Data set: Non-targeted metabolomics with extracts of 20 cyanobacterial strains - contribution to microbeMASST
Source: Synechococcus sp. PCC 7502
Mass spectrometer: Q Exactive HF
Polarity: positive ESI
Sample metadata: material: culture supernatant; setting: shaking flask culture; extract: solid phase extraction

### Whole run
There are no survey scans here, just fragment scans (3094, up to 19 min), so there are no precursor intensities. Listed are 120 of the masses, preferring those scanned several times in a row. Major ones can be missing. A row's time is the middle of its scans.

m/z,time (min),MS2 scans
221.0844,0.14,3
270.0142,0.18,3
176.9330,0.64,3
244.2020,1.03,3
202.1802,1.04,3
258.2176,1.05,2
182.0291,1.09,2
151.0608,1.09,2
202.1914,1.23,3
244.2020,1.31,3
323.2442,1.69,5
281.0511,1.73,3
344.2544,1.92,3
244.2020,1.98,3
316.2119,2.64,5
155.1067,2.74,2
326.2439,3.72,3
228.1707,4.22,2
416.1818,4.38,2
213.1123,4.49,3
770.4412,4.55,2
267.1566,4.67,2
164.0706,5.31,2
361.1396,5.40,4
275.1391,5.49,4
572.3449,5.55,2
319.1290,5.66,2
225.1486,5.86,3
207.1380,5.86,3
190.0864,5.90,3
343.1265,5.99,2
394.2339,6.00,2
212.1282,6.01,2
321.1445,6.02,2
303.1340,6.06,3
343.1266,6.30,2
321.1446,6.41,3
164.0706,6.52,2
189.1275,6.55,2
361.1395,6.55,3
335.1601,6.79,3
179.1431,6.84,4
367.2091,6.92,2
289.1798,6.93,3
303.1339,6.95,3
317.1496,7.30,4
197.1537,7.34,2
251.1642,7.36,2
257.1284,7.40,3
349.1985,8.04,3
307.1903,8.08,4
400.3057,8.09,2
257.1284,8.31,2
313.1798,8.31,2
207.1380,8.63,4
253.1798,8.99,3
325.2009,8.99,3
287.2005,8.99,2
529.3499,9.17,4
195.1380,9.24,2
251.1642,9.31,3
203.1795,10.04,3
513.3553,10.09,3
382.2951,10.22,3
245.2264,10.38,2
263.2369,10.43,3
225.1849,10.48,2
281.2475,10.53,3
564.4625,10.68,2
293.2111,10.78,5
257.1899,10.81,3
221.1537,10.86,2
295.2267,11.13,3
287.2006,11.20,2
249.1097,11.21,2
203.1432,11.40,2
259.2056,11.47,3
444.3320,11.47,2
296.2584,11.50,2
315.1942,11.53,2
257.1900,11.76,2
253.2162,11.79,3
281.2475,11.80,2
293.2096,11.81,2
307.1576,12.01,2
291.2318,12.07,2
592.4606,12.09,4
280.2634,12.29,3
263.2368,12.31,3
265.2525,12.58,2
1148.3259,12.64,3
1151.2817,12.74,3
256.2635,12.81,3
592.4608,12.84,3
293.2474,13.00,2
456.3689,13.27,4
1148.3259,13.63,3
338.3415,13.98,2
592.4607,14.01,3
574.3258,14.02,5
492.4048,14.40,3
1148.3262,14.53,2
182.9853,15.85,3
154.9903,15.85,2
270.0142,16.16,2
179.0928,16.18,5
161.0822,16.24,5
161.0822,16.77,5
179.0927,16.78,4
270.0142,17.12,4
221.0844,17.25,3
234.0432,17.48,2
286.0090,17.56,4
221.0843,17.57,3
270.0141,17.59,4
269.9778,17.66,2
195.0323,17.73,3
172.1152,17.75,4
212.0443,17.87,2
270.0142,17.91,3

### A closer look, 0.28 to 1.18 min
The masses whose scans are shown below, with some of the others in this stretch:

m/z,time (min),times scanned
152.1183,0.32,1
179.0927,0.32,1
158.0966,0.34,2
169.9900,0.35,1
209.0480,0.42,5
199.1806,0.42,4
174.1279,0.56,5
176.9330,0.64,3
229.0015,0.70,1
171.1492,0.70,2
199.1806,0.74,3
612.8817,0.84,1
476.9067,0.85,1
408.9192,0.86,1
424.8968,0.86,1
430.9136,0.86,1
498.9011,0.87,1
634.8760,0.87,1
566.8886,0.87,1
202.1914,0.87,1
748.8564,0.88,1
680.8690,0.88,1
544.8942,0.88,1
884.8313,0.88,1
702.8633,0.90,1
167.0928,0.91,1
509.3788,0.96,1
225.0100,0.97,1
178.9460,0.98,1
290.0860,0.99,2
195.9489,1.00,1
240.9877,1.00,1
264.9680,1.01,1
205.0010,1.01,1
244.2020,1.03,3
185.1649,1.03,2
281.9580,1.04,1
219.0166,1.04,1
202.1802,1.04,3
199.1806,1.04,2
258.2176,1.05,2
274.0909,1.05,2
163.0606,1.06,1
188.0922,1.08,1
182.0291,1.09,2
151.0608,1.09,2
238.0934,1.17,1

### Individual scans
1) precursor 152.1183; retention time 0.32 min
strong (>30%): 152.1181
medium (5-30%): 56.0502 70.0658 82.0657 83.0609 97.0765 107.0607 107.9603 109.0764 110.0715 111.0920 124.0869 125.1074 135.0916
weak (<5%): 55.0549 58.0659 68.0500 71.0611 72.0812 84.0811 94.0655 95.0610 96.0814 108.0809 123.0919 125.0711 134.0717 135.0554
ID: Ion formula C8H14N3+; adduct and structure open. Estimated probability 0.99.
Annotated peaks:
152.1181 = precursor
135.0916 = C8H11N2+ (loss of NH3)
125.1074 = C7H13N2+ (loss of HCN)
124.0869 = C6H10N3+ (loss of C2H4)
123.0919 = C7H11N2+ (loss of CH3N)
111.0920 = C6H11N2+ (loss of C2H3N)
110.0715 = C5H8N3+ (loss of C3H6)
109.0764 = C6H9N2+ (loss of C2H5N)
108.0809 = C7H10N+ (loss of CH4N2)
107.0607 = C6H7N2+ (loss of C2H7N)
97.0765 = C5H9N2+ (loss of C3H5N)
96.0814 = C6H10N+ (loss of C2H4N2)
95.0610 = C5H7N2+ (loss of C3H7N)
94.0655 = C6H8N+ (loss of C2H6N2)
84.0811 = C5H10N+ (loss of C3H4N2)
83.0609 = C4H7N2+ (loss of C4H7N)
82.0657 = C5H8N+ (loss of C3H6N2)
72.0812 = C4H10N+ (loss of C4H4N2)
71.0611 = C3H7N2+ (loss of C5H7N)
70.0658 = C4H8N+ (loss of C4H6N2)
68.0500 = C4H6N+ (loss of C4H8N2)
58.0659 = C3H8N+ (loss of C5H6N2)
56.0502 = C3H6N+ (loss of C5H8N2)
55.0549 = C4H7+ (loss of C4H7N3)

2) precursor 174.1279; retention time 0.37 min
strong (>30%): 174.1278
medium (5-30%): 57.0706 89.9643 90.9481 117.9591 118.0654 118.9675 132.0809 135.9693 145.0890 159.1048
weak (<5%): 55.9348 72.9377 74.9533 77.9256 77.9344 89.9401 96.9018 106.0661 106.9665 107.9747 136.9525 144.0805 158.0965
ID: Tentatively 2,2,4-Trimethyl-1,2-dihydroquinoline, CC1=CC(C)(C)Nc2ccccc21 (C12H15N, [M+H]+). Estimated probability 0.60.
Annotated peaks:
174.1278 = precursor
159.1048 = C11H13N+•
158.0965 = C11H12N+ (loss of CH4)
145.0890 = C10H11N+•
144.0805 = C10H10N+ (loss of C2H6)
132.0809 = C9H10N+ (loss of C3H6)
118.0654 = C8H8N+ (loss of C4H8)
106.0661 = C7H8N+ (loss of C5H8)
57.0706 = C4H9+
Candidates for C12H15N [M+H]+, with the chance of each:
2,2,4-Trimethyl-1,2-dihydroquinoline, CC1=CC(C)(C)Nc2ccccc21: 0.60
3-tert-butyl-1H-indole, CC(C)(C)c1c[nH]c2ccccc12: 0.06
2-tert-butyl-3H-indole, CC(C)(C)C1=Nc2ccccc2C1: 0.04
other: 0.30

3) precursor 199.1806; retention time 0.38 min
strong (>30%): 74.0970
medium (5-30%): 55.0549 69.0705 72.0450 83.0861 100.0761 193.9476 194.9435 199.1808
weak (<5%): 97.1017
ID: Ion C11H23N2O+, likely [M+H]+ of C11H22N2O; structure open. Estimated probability 0.94. Class: Organic carbonic acids and derivatives.
Annotated peaks:
199.1808 = precursor
100.0761 = C5H10NO+ (loss of C6H13N)
97.1017 = C7H13+
83.0861 = C6H11+
74.0970 = C4H12N+
72.0450 = C3H6NO+
69.0705 = C5H9+
55.0549 = C4H7+
Candidates for C11H22N2O [M+H]+, with the chance of each:
3-cyclohexyl-1,1-diethylurea, CCN(CC)C(=O)NC1CCCCC1: 0.20
other: 0.80

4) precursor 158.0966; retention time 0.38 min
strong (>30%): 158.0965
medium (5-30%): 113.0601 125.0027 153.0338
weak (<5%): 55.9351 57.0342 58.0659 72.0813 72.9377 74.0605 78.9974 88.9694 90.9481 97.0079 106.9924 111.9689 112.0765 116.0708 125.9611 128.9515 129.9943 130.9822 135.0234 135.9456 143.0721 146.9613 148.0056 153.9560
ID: Tentative composition C11H12N+. The call may need more than this one scan.

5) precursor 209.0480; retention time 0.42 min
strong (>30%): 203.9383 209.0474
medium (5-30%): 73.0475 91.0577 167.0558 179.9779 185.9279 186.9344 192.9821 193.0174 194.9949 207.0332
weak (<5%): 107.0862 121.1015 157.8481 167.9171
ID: Likely inorganic or metal-containing ion. This scan alone may not settle the call. Estimated probability 0.78.

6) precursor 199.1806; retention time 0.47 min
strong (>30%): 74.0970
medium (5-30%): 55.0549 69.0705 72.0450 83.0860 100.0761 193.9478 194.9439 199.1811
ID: Ion C11H23N2O+, likely [M+H]+ of C11H22N2O; structure open. Estimated probability 0.94. Class: Organic carbonic acids and derivatives.
Annotated peaks:
199.1811 = precursor
100.0761 = C5H10NO+ (loss of C6H13N)
83.0860 = C6H11+
74.0970 = C4H12N+
72.0450 = C3H6NO+
69.0705 = C5H9+
55.0549 = C4H7+
Candidates for C11H22N2O [M+H]+, with the chance of each:
3-cyclohexyl-1,1-diethylurea, CCN(CC)C(=O)NC1CCCCC1: 0.20
other: 0.80

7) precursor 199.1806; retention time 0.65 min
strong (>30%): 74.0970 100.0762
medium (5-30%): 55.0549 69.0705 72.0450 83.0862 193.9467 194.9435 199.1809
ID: Ion C11H23N2O+, likely [M+H]+ of C11H22N2O; structure open. Estimated probability 0.94. Class: Organic carbonic acids and derivatives.
Annotated peaks:
199.1809 = precursor
100.0762 = C5H10NO+ (loss of C6H13N)
83.0862 = C6H11+
74.0970 = C4H12N+
72.0450 = C3H6NO+
69.0705 = C5H9+
55.0549 = C4H7+
Candidates for C11H22N2O [M+H]+, with the chance of each:
3-cyclohexyl-1,1-diethylurea, CCN(CC)C(=O)NC1CCCCC1: 0.20
other: 0.80

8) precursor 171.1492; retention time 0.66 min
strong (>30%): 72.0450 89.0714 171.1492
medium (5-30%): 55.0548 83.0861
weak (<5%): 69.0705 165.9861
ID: Ion C9H19N2O+, likely [M+H]+ of C9H18N2O; structure open. Estimated probability 0.90.
Annotated peaks:
171.1492 = precursor
89.0714 = C3H9N2O+ (loss of C6H10)
83.0861 = C6H11+ (loss of C3H8N2O)
72.0450 = C3H6NO+ (loss of C6H13N)
55.0548 = C4H7+
Candidates for C9H18N2O [M+H]+, with the chance of each:
3-Cyclohexyl-1,1-dimethylurea, CN(C)C(=O)NC1CCCCC1: 0.28
other: 0.72

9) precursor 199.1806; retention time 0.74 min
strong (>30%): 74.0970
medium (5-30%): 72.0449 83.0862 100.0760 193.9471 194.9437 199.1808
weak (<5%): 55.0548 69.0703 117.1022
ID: Ion C11H23N2O+, likely [M+H]+ of C11H22N2O; structure open. Estimated probability 0.94. Class: Organic carbonic acids and derivatives.
Annotated peaks:
199.1808 = precursor
100.0760 = C5H10NO+ (loss of C6H13N)
83.0862 = C6H11+
74.0970 = C4H12N+
72.0449 = C3H6NO+
69.0703 = C5H9+
55.0548 = C4H7+
Candidates for C11H22N2O [M+H]+, with the chance of each:
3-cyclohexyl-1,1-diethylurea, CCN(CC)C(=O)NC1CCCCC1: 0.20
other: 0.80

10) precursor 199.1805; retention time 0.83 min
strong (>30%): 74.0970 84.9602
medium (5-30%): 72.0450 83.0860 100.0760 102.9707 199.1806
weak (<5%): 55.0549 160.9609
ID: Ion C11H23N2O+, likely [M+H]+ of C11H22N2O; structure open. Estimated probability 0.96. Class: Organic carbonic acids and derivatives.
Annotated peaks:
199.1806 = precursor
100.0760 = C5H10NO+ (loss of C6H13N)
83.0860 = C6H11+
74.0970 = C4H12N+
72.0450 = C3H6NO+
Candidates for C11H22N2O [M+H]+, with the chance of each:
3-cyclohexyl-1,1-diethylurea, CCN(CC)C(=O)NC1CCCCC1: 0.34
other: 0.66

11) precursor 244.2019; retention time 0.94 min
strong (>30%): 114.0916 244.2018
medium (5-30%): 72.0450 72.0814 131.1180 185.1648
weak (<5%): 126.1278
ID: Ion formula C12H26N3O2+; adduct and structure open. Estimated probability 1.00. Class: Carboxylic acids and derivatives.
Annotated peaks:
244.2018 = precursor
185.1648 = C10H21N2O+ (loss of C2H5NO)
131.1180 = C6H15N2O+
126.1278 = C8H16N+
114.0916 = C6H12NO+
72.0814 = C4H10N+
72.0450 = C3H6NO+

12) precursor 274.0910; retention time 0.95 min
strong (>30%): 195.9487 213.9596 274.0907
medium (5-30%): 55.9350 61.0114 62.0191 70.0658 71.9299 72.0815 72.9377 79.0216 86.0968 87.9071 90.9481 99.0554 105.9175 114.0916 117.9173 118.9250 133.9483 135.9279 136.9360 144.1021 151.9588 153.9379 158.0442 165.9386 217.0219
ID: By mass alone: 144.1021 C7H14NO2+, 114.0916 C6H12NO+, 99.0554 C4H7N2O+, 86.0968 C5H12N+, 70.0658 C4H8N+.

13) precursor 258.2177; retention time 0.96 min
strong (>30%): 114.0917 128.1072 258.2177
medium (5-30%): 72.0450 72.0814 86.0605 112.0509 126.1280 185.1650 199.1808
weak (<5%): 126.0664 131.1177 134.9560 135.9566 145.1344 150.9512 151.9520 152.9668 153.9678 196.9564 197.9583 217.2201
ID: Ion C13H28N3O2+, likely [M+H]+ of C13H27N3O2; structure open. Estimated probability 0.97. Class: Carboxylic acids and derivatives.
Annotated peaks:
258.2177 = precursor
199.1808 = C11H23N2O+ (loss of C2H5NO)
185.1650 = C10H21N2O+ (loss of C3H7NO)
145.1344 = C7H17N2O+
131.1177 = C6H15N2O+
128.1072 = C7H14NO+
126.1280 = C8H16N+
126.0664 = C5H8N3O+
114.0917 = C6H12NO+
112.0509 = C4H6N3O+
86.0605 = C4H8NO+
72.0814 = C4H10N+
72.0450 = C3H6NO+
Candidates for C13H27N3O2 [M+H]+, with the chance of each:
CCC(=O)NCCCCNCCCCNC(C)=O (in silico): 0.17
other: 0.83

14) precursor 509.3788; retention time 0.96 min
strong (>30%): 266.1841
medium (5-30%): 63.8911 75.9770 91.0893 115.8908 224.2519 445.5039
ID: Ion C24H50N6NaO4+, likely [2M+Na]+ of C12H25N3O2; structure open. Estimated probability 0.92. Class: Carboxylic acids and derivatives. Another ion of the same compound would help confirm this.

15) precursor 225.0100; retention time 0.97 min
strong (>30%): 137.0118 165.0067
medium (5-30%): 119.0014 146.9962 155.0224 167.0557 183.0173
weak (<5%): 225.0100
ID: Tentative composition C7H10KN2O2S+. Estimated probability 0.85.
Annotated peaks:
225.0100 = precursor
165.0067 = C5H6KN2O2+ (loss of C2H4S)
155.0224 = C4H8KN2O2+ (loss of C3H2S)
146.9962 = C5H4KN2O+ (loss of C2H6OS)
137.0118 = C4H6KN2O+ (loss of C3H4OS)
119.0014 = C4H4KN2+

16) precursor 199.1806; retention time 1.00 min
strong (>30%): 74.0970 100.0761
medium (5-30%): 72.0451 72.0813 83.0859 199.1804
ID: Ion C11H23N2O+, likely [M+H]+ of C11H22N2O; structure open. Estimated probability 0.95. Class: Organic carbonic acids and derivatives.
Annotated peaks:
199.1804 = precursor
100.0761 = C5H10NO+ (loss of C6H13N)
83.0859 = C6H11+
74.0970 = C4H12N+
72.0813 = C4H10N+
72.0451 = C3H6NO+
Candidates for C11H22N2O [M+H]+, with the chance of each:
3-cyclohexyl-1,1-diethylurea, CCN(CC)C(=O)NC1CCCCC1: 0.20
other: 0.80

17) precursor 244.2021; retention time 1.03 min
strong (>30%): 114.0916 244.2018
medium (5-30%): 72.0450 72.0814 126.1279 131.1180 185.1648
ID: Comes out with scan 14, and the two masses fit one molecule, C12H25N3O2, as [2M+Na]+ there and [M+H]+ here. So this ion is probably C12H26N3O2+.
Annotated peaks:
244.2018 = precursor
185.1648 = C10H21N2O+ (loss of C2H5NO)
131.1180 = C6H15N2O+
126.1279 = C8H16N+
114.0916 = C6H12NO+
72.0814 = C4H10N+
72.0450 = C3H6NO+

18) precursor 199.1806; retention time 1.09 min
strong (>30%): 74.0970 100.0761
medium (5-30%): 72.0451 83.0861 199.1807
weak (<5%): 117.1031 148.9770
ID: Ion C11H23N2O+, likely [M+H]+ of C11H22N2O; structure open. Estimated probability 0.96. Class: Organic carbonic acids and derivatives.
Annotated peaks:
199.1807 = precursor
100.0761 = C5H10NO+ (loss of C6H13N)
83.0861 = C6H11+
74.0970 = C4H12N+
72.0451 = C3H6NO+
Candidates for C11H22N2O [M+H]+, with the chance of each:
3-cyclohexyl-1,1-diethylurea, CCN(CC)C(=O)NC1CCCCC1: 0.20
other: 0.80

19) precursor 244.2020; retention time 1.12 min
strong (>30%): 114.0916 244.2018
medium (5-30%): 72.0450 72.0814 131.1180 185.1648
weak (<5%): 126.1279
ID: Comes out with scan 14, and together they fit one molecule, C12H25N3O2, as [2M+Na]+ there and [M+H]+ here. The ion is then C12H26N3O2+.
Annotated peaks:
244.2018 = precursor
185.1648 = C10H21N2O+ (loss of C2H5NO)
131.1180 = C6H15N2O+
126.1279 = C8H16N+
114.0916 = C6H12NO+
72.0814 = C4H10N+
72.0450 = C3H6NO+

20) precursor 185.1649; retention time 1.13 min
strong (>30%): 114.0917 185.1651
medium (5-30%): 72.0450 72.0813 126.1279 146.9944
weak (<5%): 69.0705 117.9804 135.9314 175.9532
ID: Ion formula C10H21N2O+; adduct and structure open. Estimated probability 1.00.
Annotated peaks:
185.1651 = precursor
126.1279 = C8H16N+ (loss of C2H5NO)
114.0917 = C6H12NO+ (loss of C4H9N)
72.0813 = C4H10N+
72.0450 = C3H6NO+
69.0705 = C5H9+

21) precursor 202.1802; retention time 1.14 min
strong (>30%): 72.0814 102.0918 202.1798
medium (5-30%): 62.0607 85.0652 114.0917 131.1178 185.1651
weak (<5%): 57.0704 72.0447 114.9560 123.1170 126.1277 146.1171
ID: Formula C11H23NO2, ion [M+H]+. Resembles 4-Hydroxy-1-(2-hydroxyethyl)-2,2,6,6-tetramethylpiperidine (CC1(C)CC(O)CC(C)(C)N1CCO) but not peak for peak; possibly an isomer.
Annotated peaks:
202.1798 = precursor
146.1171 = C7H16NO2+ (loss of C4H8)
123.1170 = C9H15+
102.0918 = C5H12NO+
85.0652 = C5H9O+
62.0607 = C2H8NO+
57.0704 = C4H9+

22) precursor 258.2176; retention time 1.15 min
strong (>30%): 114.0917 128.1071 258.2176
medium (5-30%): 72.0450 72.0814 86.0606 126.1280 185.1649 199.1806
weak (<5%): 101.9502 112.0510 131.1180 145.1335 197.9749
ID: Ion C13H28N3O2+, likely [M+H]+ of C13H27N3O2; structure open. Estimated probability 0.99. Class: Carboxylic acids and derivatives.
Annotated peaks:
258.2176 = precursor
199.1806 = C11H23N2O+ (loss of C2H5NO)
185.1649 = C10H21N2O+ (loss of C3H7NO)
145.1335 = C7H17N2O+
131.1180 = C6H15N2O+
128.1071 = C7H14NO+
126.1280 = C8H16N+
114.0917 = C6H12NO+
86.0606 = C4H8NO+
72.0814 = C4H10N+
72.0450 = C3H6NO+
Candidates for C13H27N3O2 [M+H]+, with the chance of each:
CCC(=O)NCCCCNCCCCNC(C)=O (in silico): 0.17
other: 0.83

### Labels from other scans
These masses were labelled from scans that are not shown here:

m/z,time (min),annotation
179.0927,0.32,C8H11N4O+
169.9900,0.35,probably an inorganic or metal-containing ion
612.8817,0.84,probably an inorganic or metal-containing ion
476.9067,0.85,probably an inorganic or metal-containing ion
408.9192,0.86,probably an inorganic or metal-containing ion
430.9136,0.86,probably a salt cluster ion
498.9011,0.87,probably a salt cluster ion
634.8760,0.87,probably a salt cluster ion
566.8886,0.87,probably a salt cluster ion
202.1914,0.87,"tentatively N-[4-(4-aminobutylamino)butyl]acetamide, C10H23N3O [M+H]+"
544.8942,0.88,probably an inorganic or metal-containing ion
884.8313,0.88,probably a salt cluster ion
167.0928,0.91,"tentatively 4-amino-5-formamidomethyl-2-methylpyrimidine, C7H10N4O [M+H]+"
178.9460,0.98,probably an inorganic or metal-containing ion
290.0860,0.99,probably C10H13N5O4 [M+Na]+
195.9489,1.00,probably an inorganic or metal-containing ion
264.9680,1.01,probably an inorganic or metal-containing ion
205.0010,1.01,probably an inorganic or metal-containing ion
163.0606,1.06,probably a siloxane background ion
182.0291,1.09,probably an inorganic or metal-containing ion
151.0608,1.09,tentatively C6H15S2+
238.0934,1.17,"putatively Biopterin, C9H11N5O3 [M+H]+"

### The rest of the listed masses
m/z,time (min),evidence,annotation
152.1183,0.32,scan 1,C8H14N3+
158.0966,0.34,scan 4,tentatively C11H12N+
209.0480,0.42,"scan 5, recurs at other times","probably an inorganic or metal-containing ion (perhaps background, or a peak's tail)"
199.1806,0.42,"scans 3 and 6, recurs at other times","probably C11H22N2O [M+H]+ (perhaps background, or a peak's tail)"
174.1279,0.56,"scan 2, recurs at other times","tentatively 2,2,4-Trimethyl-1,2-dihydroquinoline, C12H15N [M+H]+, usually a lab contaminant (perhaps background, or a peak's tail)"
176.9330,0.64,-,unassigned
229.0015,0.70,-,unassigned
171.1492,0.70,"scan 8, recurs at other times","probably C9H18N2O [M+H]+ (perhaps background, or a peak's tail)"
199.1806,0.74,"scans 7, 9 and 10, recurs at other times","probably C11H22N2O [M+H]+ (perhaps background, or a peak's tail)"
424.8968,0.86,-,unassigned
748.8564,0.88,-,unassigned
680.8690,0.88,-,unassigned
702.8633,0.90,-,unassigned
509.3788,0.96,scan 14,probably C12H25N3O2 [2M+Na]+
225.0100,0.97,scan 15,tentatively C7H10KN2O2S+
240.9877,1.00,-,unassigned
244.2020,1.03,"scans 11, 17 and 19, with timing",probably [M+H]+ of the molecule that gives 509.3788 (C12H25N3O2)
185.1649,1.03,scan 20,C10H21N2O+
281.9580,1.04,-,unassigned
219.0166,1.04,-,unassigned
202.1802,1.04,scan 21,"tentatively 4-Hydroxy-1-(2-hydroxyethyl)-2,2,6,6-tetramethylpiperidine or an isomer, C11H23NO2 [M+H]+, usually a lab contaminant"
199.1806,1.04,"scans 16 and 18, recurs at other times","probably C11H22N2O [M+H]+ (perhaps background, or a peak's tail)"
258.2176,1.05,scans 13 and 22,probably C13H27N3O2 [M+H]+
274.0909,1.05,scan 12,unassigned
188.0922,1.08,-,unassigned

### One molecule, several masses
- At 0.96 min, 2 masses probably come from one molecule, C12H25N3O2: 509.3788 [2M+Na]+ and 244.2020 [M+H]+.